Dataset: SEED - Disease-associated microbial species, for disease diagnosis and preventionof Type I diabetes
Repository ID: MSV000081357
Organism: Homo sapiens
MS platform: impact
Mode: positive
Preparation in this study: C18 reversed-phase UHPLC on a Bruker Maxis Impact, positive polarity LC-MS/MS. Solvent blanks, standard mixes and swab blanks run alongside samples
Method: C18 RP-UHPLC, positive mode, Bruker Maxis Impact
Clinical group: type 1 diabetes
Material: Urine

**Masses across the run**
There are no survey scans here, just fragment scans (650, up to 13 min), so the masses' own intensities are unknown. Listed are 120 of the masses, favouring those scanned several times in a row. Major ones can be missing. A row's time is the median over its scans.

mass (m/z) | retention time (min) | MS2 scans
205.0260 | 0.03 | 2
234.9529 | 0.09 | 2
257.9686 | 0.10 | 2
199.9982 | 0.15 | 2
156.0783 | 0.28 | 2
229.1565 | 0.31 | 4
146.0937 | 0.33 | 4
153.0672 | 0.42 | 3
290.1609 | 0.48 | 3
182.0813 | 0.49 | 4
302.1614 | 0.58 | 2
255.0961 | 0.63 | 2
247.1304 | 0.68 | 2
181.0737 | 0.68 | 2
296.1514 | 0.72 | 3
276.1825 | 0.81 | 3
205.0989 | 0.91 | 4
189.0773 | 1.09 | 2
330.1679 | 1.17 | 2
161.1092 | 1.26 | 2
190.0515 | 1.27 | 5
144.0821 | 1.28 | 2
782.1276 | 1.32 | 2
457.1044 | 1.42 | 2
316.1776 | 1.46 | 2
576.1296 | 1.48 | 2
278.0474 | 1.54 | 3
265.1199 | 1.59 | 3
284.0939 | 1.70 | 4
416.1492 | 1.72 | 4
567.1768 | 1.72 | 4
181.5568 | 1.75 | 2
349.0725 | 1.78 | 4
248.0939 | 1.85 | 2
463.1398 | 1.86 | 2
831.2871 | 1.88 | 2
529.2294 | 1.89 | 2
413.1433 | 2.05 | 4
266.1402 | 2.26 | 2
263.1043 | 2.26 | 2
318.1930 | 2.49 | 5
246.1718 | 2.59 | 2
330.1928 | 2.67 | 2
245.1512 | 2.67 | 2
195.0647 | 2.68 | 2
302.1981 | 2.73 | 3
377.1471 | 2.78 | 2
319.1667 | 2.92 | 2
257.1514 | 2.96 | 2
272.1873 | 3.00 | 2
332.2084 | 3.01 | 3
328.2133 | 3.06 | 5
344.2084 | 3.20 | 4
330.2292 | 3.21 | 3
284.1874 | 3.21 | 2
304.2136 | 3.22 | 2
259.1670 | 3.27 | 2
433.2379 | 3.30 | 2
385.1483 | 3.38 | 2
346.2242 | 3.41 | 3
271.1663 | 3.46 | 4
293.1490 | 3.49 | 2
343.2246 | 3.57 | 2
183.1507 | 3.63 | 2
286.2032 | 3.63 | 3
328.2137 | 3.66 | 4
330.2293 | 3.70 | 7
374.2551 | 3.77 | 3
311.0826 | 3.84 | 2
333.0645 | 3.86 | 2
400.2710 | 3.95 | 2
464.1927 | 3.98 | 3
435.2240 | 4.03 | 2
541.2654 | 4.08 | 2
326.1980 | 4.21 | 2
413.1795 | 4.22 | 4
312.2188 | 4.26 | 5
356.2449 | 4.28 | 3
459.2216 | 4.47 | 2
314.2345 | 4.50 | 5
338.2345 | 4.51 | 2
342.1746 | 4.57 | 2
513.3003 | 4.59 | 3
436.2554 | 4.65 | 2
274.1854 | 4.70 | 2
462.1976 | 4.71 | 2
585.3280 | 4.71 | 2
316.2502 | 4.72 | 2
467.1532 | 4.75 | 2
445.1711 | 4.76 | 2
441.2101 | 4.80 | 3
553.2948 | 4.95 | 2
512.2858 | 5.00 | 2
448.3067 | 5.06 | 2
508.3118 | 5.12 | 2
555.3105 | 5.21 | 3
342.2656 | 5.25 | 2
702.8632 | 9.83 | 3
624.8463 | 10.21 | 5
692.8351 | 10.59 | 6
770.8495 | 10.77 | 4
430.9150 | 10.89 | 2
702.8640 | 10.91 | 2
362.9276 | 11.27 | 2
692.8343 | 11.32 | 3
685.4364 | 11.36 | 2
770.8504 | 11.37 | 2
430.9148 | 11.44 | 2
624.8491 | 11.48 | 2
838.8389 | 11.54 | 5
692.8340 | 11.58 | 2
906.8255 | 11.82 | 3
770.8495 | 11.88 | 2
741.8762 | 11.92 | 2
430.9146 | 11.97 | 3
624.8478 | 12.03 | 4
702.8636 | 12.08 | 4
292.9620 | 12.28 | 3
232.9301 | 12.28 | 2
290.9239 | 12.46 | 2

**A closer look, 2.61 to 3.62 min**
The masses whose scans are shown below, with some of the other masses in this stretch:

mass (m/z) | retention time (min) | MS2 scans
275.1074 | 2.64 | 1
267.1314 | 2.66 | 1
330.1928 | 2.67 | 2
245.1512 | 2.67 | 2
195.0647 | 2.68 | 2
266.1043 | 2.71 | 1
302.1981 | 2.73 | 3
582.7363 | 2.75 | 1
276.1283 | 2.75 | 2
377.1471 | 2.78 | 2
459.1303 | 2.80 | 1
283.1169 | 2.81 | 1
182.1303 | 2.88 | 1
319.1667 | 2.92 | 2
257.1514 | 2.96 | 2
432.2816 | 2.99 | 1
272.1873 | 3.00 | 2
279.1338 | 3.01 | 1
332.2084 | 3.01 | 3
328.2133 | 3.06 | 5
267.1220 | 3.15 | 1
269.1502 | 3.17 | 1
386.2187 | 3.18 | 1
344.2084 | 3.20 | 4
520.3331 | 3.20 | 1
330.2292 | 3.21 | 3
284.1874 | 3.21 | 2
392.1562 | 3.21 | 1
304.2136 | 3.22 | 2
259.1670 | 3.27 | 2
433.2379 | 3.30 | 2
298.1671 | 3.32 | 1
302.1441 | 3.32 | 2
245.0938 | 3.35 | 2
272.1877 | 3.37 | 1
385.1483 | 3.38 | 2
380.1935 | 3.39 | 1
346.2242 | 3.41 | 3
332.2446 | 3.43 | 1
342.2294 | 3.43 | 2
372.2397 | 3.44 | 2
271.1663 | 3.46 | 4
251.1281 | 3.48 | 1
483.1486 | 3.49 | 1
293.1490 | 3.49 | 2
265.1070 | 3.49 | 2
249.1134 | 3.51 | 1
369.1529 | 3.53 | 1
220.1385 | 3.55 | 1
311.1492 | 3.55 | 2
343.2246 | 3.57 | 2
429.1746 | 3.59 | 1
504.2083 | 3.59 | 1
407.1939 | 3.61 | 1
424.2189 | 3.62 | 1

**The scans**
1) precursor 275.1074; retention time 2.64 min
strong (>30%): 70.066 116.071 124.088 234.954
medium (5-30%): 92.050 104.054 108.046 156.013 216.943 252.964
C11H19N2O4S+; most likely C11H18N2O4S as [M+H]+. No structure assigned. (p = 0.79).
Peaks: 70.066: C4H8N+ | 92.050: C6H6N+ | 104.054: C4H10NS+ | 108.046: C6H6NO+ | 116.071: C5H10NO2+ | 156.013: C6H6NO2S+
Chance of each structure for C11H18N2O4S [M+H]+: CSCCC(NC=O)C(=O)N1CCCC1C(=O)O (in silico) 21% | not listed 79%

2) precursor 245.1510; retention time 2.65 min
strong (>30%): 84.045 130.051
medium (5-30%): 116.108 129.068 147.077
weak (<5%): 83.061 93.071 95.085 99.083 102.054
Likely hexanoylglutamine, CCCCCC(=O)NC(CCC(N)=O)C(=O)O (C11H20N2O4, [M+H]+). (p = 0.76). Class: Carboxylic acids and derivatives.
Peaks: 83.061: C4H7N2+ | 84.045: C4H6NO+ | 116.108: C6H14NO+ | 129.068: C5H9N2O2+ | 130.051: C5H8NO3+ | 147.077: C5H11N2O3+
Chance of each structure for C11H20N2O4 [M+H]+: hexanoylglutamine, CCCCCC(=O)NC(CCC(N)=O)C(=O)O 76% | not listed 24%

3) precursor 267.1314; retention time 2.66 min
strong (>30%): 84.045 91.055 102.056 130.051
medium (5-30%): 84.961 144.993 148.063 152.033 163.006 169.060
Elutes with scan 2, and the two masses fit one molecule, C11H20N2O4, as [M+H]+ there and [M+Na]+ here. That would make the ion C11H20N2NaO4+.
Peaks: 84.045: C4H6NO+ | 91.055: C7H7+ | 102.056: C4H8NO2+ | 130.051: C5H8NO3+ | 148.063: C5H10NO4+ | 152.033: C5H7NNaO3+ | 169.060: C5H10N2NaO3+

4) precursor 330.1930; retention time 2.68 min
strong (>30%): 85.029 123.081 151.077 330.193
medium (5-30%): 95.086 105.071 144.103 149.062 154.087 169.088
Fragments are those of a acylcarnitine. Mass fits CAR 9:2;O2, C16H27NO6, as [M+H]+.
Peaks: 85.029: C4H5O2+ | 95.086: C7H11+ | 105.071: C8H9+ | 123.081: C8H11O+ | 144.103: C7H14NO2+ | 149.062: C9H9O2+ | 151.077: C9H11O2+ | 154.087: C8H12NO2+ | 169.088: C9H13O3+ | 330.193: precursor

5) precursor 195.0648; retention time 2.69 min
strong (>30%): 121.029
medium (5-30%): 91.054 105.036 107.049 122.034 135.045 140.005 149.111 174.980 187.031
C8H12NaO4+; most likely C8H12O4 as [M+Na]+. No structure assigned. (p = 0.98).
Peaks: 105.036: C7H5O+ | 121.029: C7H5O2+ | 135.045: C8H7O2+

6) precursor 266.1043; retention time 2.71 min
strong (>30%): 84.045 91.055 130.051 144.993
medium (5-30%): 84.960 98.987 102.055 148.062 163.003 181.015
[M+H]+ of C13H15NO5; best candidate, uncertain: N-Phenylacetylglutamic acid, O=C(O)CCC(NC(=O)Cc1ccccc1)C(=O)O. (p = 0.56). Class: Carboxylic acids and derivatives.
Peaks: 84.045: C4H6NO+ | 91.055: C7H7+ | 102.055: C4H8NO2+ | 130.051: C5H8NO3+ | 148.062: C5H10NO4+ | 181.015: C8H5O5+
Chance of each structure for C13H15NO5 [M+H]+: N-Phenylacetylglutamic acid, O=C(O)CCC(NC(=O)Cc1ccccc1)C(=O)O 56% | not listed 44%

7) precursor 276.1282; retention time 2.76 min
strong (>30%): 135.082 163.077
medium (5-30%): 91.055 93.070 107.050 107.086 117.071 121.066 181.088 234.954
Best ion formula, uncertain: C12H22NO4S+. (p = 0.66).
Peaks: 91.055: C7H7+ | 93.070: C7H9+ | 107.050: C7H7O+ | 107.086: C8H11+ | 117.071: C9H9+ | 121.066: C8H9O+ | 135.082: C9H11O+ | 163.077: C10H11O2+ | 181.088: C10H13O3+

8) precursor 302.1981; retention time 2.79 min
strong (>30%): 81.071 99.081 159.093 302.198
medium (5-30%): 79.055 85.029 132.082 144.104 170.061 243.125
C15H28NO5+; most likely C15H27NO5 as [M+H]+. No structure assigned. (p = 0.72).
Peaks: 79.055: C6H7+ | 81.071: C6H9+ | 85.029: C4H5O2+ | 99.081: C6H11O+ | 132.082: C9H10N+ | 144.104: C7H14NO2+ | 243.125: C12H19O5+ | 302.198: precursor

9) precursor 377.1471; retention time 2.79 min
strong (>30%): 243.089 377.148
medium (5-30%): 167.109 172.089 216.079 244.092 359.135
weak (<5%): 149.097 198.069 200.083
Formula C17H20N4O6, ion [M+H]+. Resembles Riboflavin (Cc1cc2nc3c(=O)[nH]c(=O)nc-3n(CC(O)C(O)C(O)CO)c2cc1C) but not peak for peak; possibly an isomer. (Organoheterocyclic compounds / Pteridines and derivatives).
Peaks: 172.089: C10H10N3+ | 200.083: C11H10N3O+ | 359.135: C17H19N4O5+ | 377.148: precursor

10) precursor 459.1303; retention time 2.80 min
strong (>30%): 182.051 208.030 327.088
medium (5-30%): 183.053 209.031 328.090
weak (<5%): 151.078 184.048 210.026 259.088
Likely CSc1nc(NC(=O)NC(C(=O)O)C(C)O)c2ncn(C3OC(CO)C(O)C3O)c2n1 (C16H22N6O8S, [M+H]+). (p = 0.73). Class: Purine nucleosides.
Chance of each structure for C16H22N6O8S [M+H]+: CSc1nc(NC(=O)NC(C(=O)O)C(C)O)c2ncn(C3OC(CO)C(O)C3O)c2n1 73% | not listed 27%

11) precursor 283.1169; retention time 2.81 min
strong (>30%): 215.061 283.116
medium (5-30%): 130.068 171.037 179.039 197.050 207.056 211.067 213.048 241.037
Best ion formula, uncertain: C12H20NaO6+. Another ion of the same compound would help confirm this. Some main peaks are unassigned, so the spectrum may be mixed.

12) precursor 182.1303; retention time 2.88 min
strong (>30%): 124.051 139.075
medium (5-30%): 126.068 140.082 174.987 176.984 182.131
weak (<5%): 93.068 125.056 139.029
C9H16N3O+; most likely C9H15N3O as [M+H]+. No structure assigned. This scan alone may not settle the call. (p = 0.92).
Peaks: 124.051: C5H6N3O+ | 126.068: C5H8N3O+ | 140.082: C6H10N3O+ | 182.131: precursor

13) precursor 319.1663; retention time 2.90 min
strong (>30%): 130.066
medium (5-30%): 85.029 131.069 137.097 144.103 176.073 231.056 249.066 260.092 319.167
[M+H]+ of C17H22N2O4; best candidate, uncertain: C[N+](C)(C)CC(CC(=O)[O-])OC(=O)Cc1c[nH]c2ccccc12. (p = 0.60).
Peaks: 85.029: C4H5O2+ | 130.066: C9H8N+ | 137.097: C9H13O+ | 144.103: C7H14NO2+ | 176.073: C10H10NO2+ | 260.092: C14H14NO4+ | 319.167: precursor
Chance of each structure for C17H22N2O4 [M+H]+: C[N+](C)(C)CC(CC(=O)[O-])OC(=O)Cc1c[nH]c2ccccc12 60% | not listed 40%

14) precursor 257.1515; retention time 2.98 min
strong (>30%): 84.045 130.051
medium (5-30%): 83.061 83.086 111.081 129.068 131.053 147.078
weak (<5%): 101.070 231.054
C12H21N2O4+; most likely C12H20N2O4 as [M+H]+. No structure assigned. (p = 0.72).
Peaks: 83.061: C4H7N2+ | 83.086: C6H11+ | 84.045: C4H6NO+ | 101.070: C4H9N2O+ | 111.081: C7H11O+ | 129.068: C5H9N2O2+ | 130.051: C5H8NO3+ | 147.078: C5H11N2O3+
Chance of each structure for C12H20N2O4 [M+H]+: N(2)-[(2E)-3-methylhex-2-enoyl]-glutamine, CCCC(C)=CC(=O)NC(CCC(N)=O)C(=O)O 17% | 5-amino-2-(hept-2-enoylamino)-5-oxopentanoic acid, CCCCC=CC(=O)NC(CCC(N)=O)C(=O)O (in silico) 6% | not listed 77%

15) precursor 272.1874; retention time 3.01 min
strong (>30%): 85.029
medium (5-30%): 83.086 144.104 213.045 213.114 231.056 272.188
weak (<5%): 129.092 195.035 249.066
[M+H]+ of CAR 7:1, C14H25NO4 (rule-based lipid annotation).
Peaks: 83.086: C6H11+ | 85.029: C4H5O2+ | 129.092: C7H13O2+ | 144.104: C7H14NO2+ | 213.114: C11H17O4+ | 272.188: precursor

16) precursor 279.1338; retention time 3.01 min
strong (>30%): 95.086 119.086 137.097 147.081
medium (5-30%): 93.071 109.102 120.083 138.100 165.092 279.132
Comes out with scan 14, and the two masses fit one molecule, C12H20N2O4, as [M+H]+ there and [M+Na]+ here. Going by this scan only: Formula candidates: C14H19N2O4+, score 0.65. Top candidate: [M+H]+ of C14H18N2O4. Assuming C14H19N2O4+: assigned product ions: 165.092 C10H13O2+, 147.081 C10H11O+, 137.097 C9H13O+, 120.083 C8H10N+, 119.086 C9H11+, 109.102 C8H13+, 95.086 C7H11+, 93.071 C7H9+. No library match.

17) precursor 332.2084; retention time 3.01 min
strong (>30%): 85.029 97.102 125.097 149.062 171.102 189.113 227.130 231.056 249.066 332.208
acylcarnitine; CAR 9:1;O2; C16H29NO6; [M+H]+.
Peaks: 85.029: C4H5O2+ | 97.102: C7H13+ | 125.097: C8H13O+ | 149.062: C9H9O2+ | 171.102: C9H15O3+ | 189.113: C9H17O4+ | 227.130: C12H19O4+ | 332.208: precursor

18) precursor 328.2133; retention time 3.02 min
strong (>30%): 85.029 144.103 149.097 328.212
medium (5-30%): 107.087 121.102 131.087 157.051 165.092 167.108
acylcarnitine; CAR 10:2;O; C17H29NO5; [M+H]+. Only the carbons, unsaturation and extra oxygens of the chain are known.
Peaks: 85.029: C4H5O2+ | 107.087: C8H11+ | 121.102: C9H13+ | 131.087: C10H11+ | 144.103: C7H14NO2+ | 149.097: C10H13O+ | 157.051: C7H9O4+ | 165.092: C10H13O2+ | 167.108: C10H15O2+ | 328.212: precursor

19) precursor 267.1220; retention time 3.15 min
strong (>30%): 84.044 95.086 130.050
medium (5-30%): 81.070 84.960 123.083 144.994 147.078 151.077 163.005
Ion formula C12H20NaO5+; adduct and structure open. Another ion of the same compound would help confirm this. Some main peaks are unassigned, so the spectrum may be mixed.

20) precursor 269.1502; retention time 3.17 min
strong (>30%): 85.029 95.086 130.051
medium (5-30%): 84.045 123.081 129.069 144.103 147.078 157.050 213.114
C13H21N2O4+; most likely C13H20N2O4 as [M+H]+. No structure assigned. (p = 0.75).
Peaks: 84.045: C4H6NO+ | 85.029: C4H5O2+ | 95.086: C7H11+ | 123.081: C8H11O+ | 129.069: C10H9+ | 130.051: C5H8NO3+ | 144.103: C7H14NO2+ | 147.078: C5H11N2O3+ | 157.050: C7H9O4+ | 213.114: C11H17O4+

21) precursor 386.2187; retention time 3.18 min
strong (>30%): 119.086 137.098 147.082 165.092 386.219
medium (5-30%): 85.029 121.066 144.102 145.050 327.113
C19H32NO7+; most likely C19H31NO7 as [M+H]+. No structure assigned. (p = 0.87). Class: Fatty Acyls.
Peaks: 85.029: C4H5O2+ | 119.086: C9H11+ | 121.066: C8H9O+ | 137.098: C9H13O+ | 144.102: C7H14NO2+ | 145.050: C6H9O4+ | 147.082: C10H11O+ | 165.092: C10H13O2+ | 386.219: precursor

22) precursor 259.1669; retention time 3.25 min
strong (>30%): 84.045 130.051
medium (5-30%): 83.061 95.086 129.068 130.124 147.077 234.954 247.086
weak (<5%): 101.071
[M+H]+ of C12H22N2O4; probably Gln-C7:0, CCCCCCC(=O)NC(CCC(N)=O)C(=O)O or a near isomer. (p = 0.87). Class: Carboxylic acids and derivatives.
Peaks: 83.061: C4H7N2+ | 84.045: C4H6NO+ | 95.086: C7H11+ | 101.071: C4H9N2O+ | 129.068: C5H9N2O2+ | 130.051: C5H8NO3+ | 130.124: C7H16NO+ | 147.077: C5H11N2O3+
Chance of each structure for C12H22N2O4 [M+H]+: Gln-C7:0, CCCCCCC(=O)NC(CCC(N)=O)C(=O)O 19% | 4-methylhexanoylglutamine, CCC(C)CCC(=O)NC(CCC(N)=O)C(=O)O 14% | CC(C)CCCC(=O)NC(CCC(N)=O)C(=O)O (in silico) 5% | not listed 62%

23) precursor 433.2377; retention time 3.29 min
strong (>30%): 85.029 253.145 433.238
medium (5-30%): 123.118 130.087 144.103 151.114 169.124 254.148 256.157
Best ion formula, uncertain: C20H37N2O6S+. (p = 0.74).
Peaks: 85.029: C4H5O2+ | 123.118: C9H15+ | 130.087: C6H12NO2+ | 144.103: C7H14NO2+ | 151.114: C10H15O+ | 169.124: C10H17O2+ | 253.145: C14H21O4+ | 256.157: C13H22NO4+ | 433.238: precursor

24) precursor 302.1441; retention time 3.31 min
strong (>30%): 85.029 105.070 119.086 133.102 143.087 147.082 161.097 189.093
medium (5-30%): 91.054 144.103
Best ion formula, uncertain: C14H24NO4S+. (p = 0.50).
Peaks: 85.029: C4H5O2+ | 91.054: C7H7+ | 105.070: C8H9+ | 119.086: C9H11+ | 133.102: C10H13+ | 143.087: C11H11+ | 147.082: C10H11O+ | 161.097: C11H13O+ | 189.093: C12H13O2+

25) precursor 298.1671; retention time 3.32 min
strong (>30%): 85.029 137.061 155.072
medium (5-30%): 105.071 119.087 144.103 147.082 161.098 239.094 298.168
C15H24NO5+; most likely C15H23NO5 as [M+H]+. No structure assigned. (p = 0.78).
Peaks: 85.029: C4H5O2+ | 105.071: C8H9+ | 119.087: C9H11+ | 137.061: C8H9O2+ | 144.103: C7H14NO2+ | 147.082: C10H11O+ | 155.072: C8H11O3+ | 161.098: C11H13O+ | 239.094: C12H15O5+ | 298.168: precursor

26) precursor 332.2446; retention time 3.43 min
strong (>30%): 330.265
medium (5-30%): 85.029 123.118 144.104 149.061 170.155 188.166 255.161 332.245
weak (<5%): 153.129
Ion formula C17H34NO5+; adduct and structure open. This scan alone may not settle the call.

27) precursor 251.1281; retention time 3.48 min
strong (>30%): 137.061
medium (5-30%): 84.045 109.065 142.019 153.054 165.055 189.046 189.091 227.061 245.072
Best ion formula, uncertain: C14H19O4+. (p = 0.52).
Peaks: 109.065: C7H9O+ | 137.061: C8H9O2+ | 153.054: C8H9O3+ | 165.055: C9H9O3+ | 189.091: C12H13O2+

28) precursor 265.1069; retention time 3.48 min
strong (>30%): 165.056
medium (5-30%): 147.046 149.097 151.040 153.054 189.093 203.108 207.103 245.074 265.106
Best ion formula, uncertain: C12H18NaO5+. This scan alone may not settle the call. (p = 0.76).
Peaks: 147.046: C9H7O2+ | 151.040: C8H7O3+ | 165.056: C9H9O3+ | 189.093: C12H13O2+ | 203.108: C11H16NaO2+ | 265.106: precursor

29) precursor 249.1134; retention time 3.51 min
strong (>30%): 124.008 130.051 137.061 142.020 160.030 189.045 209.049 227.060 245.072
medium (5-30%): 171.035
Likely metal adduct ion. (p = 0.55)

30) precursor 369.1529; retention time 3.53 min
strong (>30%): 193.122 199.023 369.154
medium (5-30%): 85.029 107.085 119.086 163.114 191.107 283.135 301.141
Best ion formula, uncertain: C16H26NaO8+. (p = 0.52).
Peaks: 85.029: C4H5O2+ | 119.086: C9H11+ | 163.114: C11H15O+ | 193.122: C10H18NaO2+ | 199.023: C6H8NaO6+ | 369.154: precursor

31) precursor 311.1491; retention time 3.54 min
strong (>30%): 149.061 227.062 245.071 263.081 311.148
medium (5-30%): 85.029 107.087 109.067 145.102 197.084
Ion formula C16H23O6+; adduct and structure open. This scan alone may not settle the call. (p = 0.94).
Peaks: 85.029: C4H5O2+ | 107.087: C8H11+ | 109.067: C7H9O+ | 145.102: C11H13+ | 149.061: C9H9O2+ | 197.084: C10H13O4+ | 311.148: precursor
Chance of each structure for C16H22O6 [M+H]+: CC1=C(C(=O)O)OC2OC3(C)CCC4C(C)CCC1C24OO3 15% | CC1CCC2C(C3CO3)C(=O)OC3OC4(C)CCC1C32OO4 7% | not listed 78%

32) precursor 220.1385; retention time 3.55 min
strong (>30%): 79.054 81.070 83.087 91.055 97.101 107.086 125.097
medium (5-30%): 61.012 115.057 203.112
Best ion formula, uncertain: C10H22NO2S+. This spectrum alone may not be enough to confirm it. (p = 0.62).
Peaks: 61.012: C2H5S+ | 79.054: C6H7+ | 81.070: C6H9+ | 83.087: C6H11+ | 91.055: C7H7+ | 97.101: C7H13+ | 107.086: C8H11+ | 115.057: C6H11S+ | 125.097: C8H13O+ | 203.112: C10H19O2S+

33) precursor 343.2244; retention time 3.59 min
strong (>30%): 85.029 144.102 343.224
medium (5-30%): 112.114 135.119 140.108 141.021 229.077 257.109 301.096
Best ion formula, uncertain: C17H31N2O5+. (p = 0.52).
Peaks: 85.029: C4H5O2+ | 112.114: C7H14N+ | 135.119: C10H15+ | 140.108: C8H14NO+ | 144.102: C7H14NO2+ | 343.224: precursor

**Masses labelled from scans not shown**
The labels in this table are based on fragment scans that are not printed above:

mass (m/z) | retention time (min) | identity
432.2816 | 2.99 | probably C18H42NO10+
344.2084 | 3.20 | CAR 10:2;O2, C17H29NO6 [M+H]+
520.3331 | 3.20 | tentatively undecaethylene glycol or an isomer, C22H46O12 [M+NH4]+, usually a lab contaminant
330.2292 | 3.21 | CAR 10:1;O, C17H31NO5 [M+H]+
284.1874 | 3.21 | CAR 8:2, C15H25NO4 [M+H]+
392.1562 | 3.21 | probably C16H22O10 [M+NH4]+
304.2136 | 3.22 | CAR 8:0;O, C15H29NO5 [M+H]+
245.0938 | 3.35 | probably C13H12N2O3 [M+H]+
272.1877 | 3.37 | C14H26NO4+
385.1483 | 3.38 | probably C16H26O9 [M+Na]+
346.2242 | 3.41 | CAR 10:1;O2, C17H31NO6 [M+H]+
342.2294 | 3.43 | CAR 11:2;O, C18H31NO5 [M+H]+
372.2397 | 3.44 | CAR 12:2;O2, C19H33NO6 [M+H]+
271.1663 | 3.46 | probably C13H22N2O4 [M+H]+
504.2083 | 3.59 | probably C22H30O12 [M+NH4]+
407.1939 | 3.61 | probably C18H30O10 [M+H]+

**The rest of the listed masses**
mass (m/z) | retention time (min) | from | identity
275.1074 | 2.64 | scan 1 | probably C11H18N2O4S [M+H]+
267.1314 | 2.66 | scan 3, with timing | probably [M+Na]+ of the molecule that gives 245.1512 (likely hexanoylglutamine)
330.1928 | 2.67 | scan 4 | CAR 9:2;O2, C16H27NO6 [M+H]+
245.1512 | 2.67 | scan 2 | likely hexanoylglutamine, C11H20N2O4 [M+H]+
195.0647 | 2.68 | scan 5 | probably C8H12O4 [M+Na]+
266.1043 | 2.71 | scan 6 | tentatively N-Phenylacetylglutamic acid, C13H15NO5 [M+H]+
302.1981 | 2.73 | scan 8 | probably C15H27NO5 [M+H]+
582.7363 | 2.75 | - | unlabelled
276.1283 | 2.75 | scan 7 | tentatively C12H22NO4S+
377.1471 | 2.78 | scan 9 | tentatively Riboflavin or an isomer, C17H20N4O6 [M+H]+
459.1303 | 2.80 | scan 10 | likely CSc1nc(NC(=O)NC(C(=O)O)C(C)O)c2ncn(C3OC(CO)C(O)C3O)c2n1, C16H22N6O8S [M+H]+
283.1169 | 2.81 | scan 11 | tentatively C12H20NaO6+ (the spectrum may be mixed)
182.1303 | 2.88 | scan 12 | probably C9H15N3O [M+H]+
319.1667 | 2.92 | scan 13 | tentatively C[N+](C)(C)CC(CC(=O)[O-])OC(=O)Cc1c[nH]c2ccccc12, C17H22N2O4 [M+H]+
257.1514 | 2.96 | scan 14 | probably C12H20N2O4 [M+H]+
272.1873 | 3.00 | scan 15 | CAR 7:1, C14H25NO4 [M+H]+
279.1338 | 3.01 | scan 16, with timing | probably [M+Na]+ of the molecule that gives 257.1514 (C12H20N2O4)
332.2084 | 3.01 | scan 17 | CAR 9:1;O2, C16H29NO6 [M+H]+
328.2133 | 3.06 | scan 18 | CAR 10:2;O, C17H29NO5 [M+H]+
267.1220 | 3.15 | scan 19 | probably C12H20NaO5+ (the spectrum may be mixed)
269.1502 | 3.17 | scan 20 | probably C13H20N2O4 [M+H]+
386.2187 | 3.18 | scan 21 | probably C19H31NO7 [M+H]+
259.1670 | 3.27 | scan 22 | likely Gln-C7:0 or an isomer, C12H22N2O4 [M+H]+
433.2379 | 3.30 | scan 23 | tentatively C20H37N2O6S+
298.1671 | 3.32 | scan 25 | probably C15H23NO5 [M+H]+
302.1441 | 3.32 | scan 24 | tentatively C14H24NO4S+
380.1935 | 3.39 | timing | probably [M+NH4]+ of the molecule that gives 385.1483 (C16H26O9)
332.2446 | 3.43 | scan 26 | probably C17H34NO5+
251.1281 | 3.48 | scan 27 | tentatively C14H19O4+
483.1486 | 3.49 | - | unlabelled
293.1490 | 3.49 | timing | probably [M+Na]+ of the molecule that gives 271.1663 (C13H22N2O4)
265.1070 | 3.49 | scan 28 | tentatively C12H18NaO5+
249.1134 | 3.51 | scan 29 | probably a metal adduct ion
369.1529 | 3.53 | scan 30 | tentatively C16H26NaO8+
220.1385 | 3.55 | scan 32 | tentatively C10H22NO2S+
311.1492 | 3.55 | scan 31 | probably C16H23O6+
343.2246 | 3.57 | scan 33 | tentatively C17H31N2O5+
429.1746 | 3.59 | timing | probably [M+Na]+ of the molecule that gives 407.1939 (C18H30O10)
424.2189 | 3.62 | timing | probably [M+NH4]+ of the molecule that gives 407.1939 (C18H30O10)

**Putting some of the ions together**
- At 2.67 min, 2 masses probably come from one molecule, likely hexanoylglutamine (C11H20N2O4): 245.1512 [M+H]+ and 267.1314 [M+Na]+.
- At 2.96 min, 2 masses probably come from one molecule, C12H20N2O4: 257.1514 [M+H]+ and 279.1338 [M+Na]+.
- At 3.38 min, 2 masses probably come from one molecule, C16H26O9: 385.1483 [M+Na]+ and 380.1935 [M+NH4]+.
- At 3.46 min, 2 masses probably come from one molecule, C13H22N2O4: 271.1663 [M+H]+ and 293.1490 [M+Na]+.
- At 3.61 min, 3 masses probably come from one molecule, C18H30O10: 407.1939 [M+H]+, 429.1746 [M+Na]+ and 424.2189 [M+NH4]+.